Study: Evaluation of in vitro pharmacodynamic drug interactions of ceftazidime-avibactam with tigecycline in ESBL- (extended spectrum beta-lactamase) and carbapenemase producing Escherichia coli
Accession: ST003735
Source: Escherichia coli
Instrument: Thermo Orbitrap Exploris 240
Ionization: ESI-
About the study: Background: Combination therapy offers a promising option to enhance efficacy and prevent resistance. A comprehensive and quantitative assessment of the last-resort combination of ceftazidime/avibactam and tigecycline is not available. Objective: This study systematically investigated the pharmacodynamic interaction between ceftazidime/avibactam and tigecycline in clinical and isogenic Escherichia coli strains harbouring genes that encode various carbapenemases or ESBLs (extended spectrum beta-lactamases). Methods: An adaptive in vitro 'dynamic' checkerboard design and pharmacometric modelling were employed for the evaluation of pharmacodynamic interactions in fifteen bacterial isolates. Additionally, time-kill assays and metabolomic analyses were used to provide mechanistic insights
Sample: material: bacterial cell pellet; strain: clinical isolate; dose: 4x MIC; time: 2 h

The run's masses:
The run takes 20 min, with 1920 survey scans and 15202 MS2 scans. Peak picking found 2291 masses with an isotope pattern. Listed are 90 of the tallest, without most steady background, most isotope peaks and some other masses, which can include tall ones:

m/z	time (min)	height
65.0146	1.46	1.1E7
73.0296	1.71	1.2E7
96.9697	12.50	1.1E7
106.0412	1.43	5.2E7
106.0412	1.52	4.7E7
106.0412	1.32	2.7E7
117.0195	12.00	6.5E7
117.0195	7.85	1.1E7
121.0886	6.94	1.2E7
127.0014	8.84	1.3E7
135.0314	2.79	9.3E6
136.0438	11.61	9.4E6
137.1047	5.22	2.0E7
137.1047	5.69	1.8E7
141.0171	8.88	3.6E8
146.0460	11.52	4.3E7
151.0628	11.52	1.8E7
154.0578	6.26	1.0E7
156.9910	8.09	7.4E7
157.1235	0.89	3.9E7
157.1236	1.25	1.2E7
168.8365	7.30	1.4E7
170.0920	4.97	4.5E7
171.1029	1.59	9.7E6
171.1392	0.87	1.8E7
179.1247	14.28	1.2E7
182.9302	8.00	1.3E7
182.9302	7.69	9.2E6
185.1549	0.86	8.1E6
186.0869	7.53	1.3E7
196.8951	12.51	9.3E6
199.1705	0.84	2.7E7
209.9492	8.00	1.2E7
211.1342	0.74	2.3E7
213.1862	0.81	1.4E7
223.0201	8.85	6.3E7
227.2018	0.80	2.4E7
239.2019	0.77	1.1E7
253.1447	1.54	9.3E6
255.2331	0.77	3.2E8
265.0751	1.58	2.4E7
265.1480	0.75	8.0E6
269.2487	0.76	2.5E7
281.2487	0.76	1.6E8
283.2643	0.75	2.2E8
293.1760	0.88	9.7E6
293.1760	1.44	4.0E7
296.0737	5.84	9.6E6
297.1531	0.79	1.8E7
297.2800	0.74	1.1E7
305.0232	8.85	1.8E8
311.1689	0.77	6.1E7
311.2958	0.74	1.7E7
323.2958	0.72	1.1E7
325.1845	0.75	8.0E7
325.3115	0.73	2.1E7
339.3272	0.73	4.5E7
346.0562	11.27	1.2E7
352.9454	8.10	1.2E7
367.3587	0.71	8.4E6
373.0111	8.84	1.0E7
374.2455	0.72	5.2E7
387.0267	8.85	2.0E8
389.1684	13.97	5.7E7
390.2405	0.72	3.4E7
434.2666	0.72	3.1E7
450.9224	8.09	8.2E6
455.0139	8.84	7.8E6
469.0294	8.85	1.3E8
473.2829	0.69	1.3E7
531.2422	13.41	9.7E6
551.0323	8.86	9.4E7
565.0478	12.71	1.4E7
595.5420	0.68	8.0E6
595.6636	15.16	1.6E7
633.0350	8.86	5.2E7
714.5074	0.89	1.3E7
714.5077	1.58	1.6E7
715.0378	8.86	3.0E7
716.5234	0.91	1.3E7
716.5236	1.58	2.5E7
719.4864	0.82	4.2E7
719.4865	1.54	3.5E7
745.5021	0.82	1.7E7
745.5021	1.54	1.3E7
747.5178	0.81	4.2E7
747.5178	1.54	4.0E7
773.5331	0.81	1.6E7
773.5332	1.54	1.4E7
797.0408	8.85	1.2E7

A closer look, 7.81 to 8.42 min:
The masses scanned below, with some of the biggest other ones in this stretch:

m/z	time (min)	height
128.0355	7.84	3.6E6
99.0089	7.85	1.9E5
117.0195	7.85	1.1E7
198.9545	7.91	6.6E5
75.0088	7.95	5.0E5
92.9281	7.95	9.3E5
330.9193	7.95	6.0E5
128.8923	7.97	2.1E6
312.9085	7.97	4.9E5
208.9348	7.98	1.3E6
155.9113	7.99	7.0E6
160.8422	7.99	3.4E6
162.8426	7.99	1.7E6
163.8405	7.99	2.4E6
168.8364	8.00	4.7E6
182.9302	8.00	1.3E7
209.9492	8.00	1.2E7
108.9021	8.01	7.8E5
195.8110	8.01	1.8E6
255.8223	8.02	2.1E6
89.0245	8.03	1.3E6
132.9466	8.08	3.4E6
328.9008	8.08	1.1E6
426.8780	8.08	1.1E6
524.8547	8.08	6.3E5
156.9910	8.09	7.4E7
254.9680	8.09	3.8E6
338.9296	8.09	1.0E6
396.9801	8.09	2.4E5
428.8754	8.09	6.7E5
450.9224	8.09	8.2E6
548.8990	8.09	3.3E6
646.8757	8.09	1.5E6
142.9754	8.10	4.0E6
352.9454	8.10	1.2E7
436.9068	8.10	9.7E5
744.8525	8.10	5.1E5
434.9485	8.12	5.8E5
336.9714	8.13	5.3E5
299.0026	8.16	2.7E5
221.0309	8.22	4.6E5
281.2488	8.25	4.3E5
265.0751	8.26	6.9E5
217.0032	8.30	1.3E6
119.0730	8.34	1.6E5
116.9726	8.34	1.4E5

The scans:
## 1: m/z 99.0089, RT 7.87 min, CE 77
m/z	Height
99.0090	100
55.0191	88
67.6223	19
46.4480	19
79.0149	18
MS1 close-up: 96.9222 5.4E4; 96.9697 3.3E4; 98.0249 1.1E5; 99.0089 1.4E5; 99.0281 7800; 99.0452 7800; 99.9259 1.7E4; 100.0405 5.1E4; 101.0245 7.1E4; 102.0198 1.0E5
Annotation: Composition C4H3O3-; not identified further. Possibly formed in the source.
Peak formulas, by exact mass:
  55.0191 = C3H3O- loss of CO2
  99.0090 = C4H3O3- precursor

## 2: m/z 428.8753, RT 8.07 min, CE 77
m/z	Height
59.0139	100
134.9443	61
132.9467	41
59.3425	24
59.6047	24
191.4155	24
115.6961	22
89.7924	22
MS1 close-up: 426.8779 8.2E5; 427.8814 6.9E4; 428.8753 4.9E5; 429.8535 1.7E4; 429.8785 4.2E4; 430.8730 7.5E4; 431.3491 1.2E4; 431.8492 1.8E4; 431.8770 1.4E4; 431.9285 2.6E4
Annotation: Best ion formula, uncertain: C16H6BrCl2O5-. The selected precursor is its M+2 isotope peak.

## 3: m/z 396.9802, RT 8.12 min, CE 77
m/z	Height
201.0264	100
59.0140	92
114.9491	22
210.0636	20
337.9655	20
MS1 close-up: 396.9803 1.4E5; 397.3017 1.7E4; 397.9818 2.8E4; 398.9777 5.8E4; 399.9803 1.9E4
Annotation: No confident match or formula.

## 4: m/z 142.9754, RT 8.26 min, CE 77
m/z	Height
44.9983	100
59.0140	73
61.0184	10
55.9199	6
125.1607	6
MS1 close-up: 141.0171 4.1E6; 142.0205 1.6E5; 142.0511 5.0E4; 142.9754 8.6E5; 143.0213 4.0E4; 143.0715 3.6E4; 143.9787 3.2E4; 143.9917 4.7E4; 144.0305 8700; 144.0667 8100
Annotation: Reads as salt cluster ion (C3H4O4K-).

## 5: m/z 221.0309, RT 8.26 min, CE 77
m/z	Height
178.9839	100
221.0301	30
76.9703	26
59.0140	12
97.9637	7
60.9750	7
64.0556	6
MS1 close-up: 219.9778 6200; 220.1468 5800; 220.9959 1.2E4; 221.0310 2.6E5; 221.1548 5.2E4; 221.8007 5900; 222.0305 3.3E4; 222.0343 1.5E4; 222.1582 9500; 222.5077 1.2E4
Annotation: Likely inorganic or metal-containing ion.

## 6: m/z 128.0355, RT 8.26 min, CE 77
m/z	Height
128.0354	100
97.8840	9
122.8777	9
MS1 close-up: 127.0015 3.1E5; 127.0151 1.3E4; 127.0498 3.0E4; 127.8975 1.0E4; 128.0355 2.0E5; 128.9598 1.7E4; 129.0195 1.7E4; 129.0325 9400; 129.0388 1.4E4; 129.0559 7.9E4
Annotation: Composition C5H6NO3-; not identified further. This scan alone may not settle the call.

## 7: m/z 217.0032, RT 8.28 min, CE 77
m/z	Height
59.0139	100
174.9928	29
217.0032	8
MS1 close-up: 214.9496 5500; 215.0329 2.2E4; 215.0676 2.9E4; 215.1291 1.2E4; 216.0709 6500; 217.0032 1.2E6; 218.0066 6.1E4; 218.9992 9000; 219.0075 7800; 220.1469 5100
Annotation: Candidate ion formulas, none certain: C4H11O6P2-, score 0.22. Precursor loses C2H2O to 174.9928.

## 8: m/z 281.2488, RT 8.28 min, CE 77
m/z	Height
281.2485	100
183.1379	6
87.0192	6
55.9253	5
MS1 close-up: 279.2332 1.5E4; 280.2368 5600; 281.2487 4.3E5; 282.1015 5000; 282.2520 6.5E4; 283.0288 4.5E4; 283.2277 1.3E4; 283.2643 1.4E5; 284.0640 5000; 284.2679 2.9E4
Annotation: Best ion formula, uncertain: C18H33O2-.

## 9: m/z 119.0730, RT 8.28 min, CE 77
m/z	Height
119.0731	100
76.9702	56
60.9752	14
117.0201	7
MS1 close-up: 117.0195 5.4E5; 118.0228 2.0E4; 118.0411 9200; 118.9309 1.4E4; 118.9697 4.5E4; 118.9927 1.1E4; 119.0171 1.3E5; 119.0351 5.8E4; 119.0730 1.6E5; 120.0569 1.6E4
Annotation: Likely inorganic or metal-containing ion. This scan alone may not settle the call. The spectrum may be mixed.

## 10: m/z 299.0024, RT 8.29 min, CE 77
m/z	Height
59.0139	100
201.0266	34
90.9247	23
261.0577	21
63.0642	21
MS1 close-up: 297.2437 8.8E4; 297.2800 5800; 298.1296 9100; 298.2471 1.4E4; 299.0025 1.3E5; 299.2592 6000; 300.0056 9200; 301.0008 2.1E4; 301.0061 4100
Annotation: Precursor loses H3PO4 to 201.0266.

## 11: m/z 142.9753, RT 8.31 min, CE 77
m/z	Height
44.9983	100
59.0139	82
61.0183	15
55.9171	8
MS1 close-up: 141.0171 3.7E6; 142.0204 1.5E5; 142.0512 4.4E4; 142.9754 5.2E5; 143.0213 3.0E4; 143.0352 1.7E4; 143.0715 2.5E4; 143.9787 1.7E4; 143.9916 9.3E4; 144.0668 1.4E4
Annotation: Reads as salt cluster ion (C3H4O4K-).

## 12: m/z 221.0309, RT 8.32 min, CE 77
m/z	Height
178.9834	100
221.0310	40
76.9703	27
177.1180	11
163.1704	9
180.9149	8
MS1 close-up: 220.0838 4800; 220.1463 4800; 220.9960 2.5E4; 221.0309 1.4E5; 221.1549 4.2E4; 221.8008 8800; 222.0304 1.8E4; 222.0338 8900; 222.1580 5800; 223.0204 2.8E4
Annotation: Likely inorganic or metal-containing ion.

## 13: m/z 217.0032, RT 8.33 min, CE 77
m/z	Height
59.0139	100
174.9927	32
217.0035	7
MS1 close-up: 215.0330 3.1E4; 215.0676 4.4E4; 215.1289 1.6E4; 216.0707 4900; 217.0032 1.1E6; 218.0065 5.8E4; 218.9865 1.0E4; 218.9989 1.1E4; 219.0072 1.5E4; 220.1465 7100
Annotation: Candidate ion formulas, none certain: C4H11O6P2-, score 0.31. Precursor loses C2H2O to 174.9927.

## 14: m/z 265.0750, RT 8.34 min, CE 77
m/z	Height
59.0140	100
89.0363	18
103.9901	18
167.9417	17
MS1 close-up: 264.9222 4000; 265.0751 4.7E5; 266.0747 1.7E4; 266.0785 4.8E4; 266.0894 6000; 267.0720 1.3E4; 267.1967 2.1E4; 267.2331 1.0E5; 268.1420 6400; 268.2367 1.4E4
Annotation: Best ion formula, uncertain: C10H17O6S-. This scan alone may not settle the call.
Peak formulas, by exact mass:
  59.0140 = C2H3O2-

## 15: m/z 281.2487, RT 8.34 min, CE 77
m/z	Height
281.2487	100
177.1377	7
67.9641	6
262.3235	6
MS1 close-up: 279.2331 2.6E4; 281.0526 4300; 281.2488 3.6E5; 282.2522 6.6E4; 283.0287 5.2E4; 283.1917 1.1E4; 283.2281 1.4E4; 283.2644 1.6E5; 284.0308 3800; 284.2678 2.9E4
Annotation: Composition C18H33O2-; not identified further.

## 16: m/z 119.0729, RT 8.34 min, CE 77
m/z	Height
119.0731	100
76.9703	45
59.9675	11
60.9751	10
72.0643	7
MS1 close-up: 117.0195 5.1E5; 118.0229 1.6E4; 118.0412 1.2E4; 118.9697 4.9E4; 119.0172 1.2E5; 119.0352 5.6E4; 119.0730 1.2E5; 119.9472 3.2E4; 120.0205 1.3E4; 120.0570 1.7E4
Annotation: Likely inorganic or metal-containing ion. This scan alone may not settle the call. The spectrum may be mixed.

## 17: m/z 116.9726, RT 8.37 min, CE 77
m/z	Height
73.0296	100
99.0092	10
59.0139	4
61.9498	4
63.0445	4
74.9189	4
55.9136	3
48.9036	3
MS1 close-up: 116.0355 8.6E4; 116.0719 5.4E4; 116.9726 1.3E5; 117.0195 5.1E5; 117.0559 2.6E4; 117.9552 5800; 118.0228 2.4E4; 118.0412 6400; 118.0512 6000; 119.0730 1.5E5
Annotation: No confident match or formula. The spectrum may be mixed.

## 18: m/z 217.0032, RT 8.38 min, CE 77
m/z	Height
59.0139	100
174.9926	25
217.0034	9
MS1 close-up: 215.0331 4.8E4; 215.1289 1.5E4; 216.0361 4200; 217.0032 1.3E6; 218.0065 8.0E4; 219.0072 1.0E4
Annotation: Candidate ion formulas, none certain: C4H11O6P2-, score 0.10. Precursor loses C2H2O to 174.9926.

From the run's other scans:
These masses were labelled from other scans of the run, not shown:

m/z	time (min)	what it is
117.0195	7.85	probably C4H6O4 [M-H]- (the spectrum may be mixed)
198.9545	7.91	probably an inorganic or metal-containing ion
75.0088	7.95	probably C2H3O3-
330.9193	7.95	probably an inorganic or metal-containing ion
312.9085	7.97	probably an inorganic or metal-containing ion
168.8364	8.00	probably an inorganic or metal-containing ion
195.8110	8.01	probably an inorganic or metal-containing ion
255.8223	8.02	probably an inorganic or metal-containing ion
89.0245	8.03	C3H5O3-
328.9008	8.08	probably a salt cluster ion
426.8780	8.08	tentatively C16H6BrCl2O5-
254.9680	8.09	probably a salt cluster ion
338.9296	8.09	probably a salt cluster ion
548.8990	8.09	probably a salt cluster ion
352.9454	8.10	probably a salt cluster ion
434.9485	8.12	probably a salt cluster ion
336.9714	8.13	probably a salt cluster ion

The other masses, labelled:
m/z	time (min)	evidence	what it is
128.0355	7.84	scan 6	probably C5H6NO3-
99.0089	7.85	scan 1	probably C4H3O3-
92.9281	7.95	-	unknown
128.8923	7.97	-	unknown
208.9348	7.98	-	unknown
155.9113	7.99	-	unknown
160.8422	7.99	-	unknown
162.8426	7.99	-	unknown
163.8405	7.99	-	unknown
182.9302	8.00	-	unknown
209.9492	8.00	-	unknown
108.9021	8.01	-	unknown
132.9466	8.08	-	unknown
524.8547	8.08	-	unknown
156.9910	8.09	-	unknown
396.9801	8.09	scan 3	unknown
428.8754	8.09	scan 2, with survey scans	probably an isotope peak of 426.8780
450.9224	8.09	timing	probably [M+CH3COO]- of the molecule that gives 426.8780 (tentatively C16H6BrClO5)
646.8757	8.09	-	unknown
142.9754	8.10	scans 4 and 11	probably a salt cluster ion
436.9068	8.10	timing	probably [M+HCOO]- of the molecule that gives 426.8780 (tentatively C16H6BrClO5)
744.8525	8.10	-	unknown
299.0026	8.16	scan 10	unknown
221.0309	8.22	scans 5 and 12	probably an inorganic or metal-containing ion
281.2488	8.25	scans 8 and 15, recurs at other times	tentatively C18H33O2- (perhaps background, or a peak's tail)
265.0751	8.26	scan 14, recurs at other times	tentatively C10H17O6S- (perhaps background, or a peak's tail)
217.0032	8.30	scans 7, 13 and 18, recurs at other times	unknown (perhaps background, or a peak's tail)
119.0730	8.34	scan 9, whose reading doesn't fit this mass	unknown
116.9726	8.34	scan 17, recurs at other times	unknown (perhaps background, or a peak's tail)

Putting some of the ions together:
- At 8.08 min, 3 masses probably come from one molecule, C16H6BrClO5: 426.8780 [M+Cl]-, 436.9068 [M+HCOO]- and 450.9224 [M+CH3COO]-.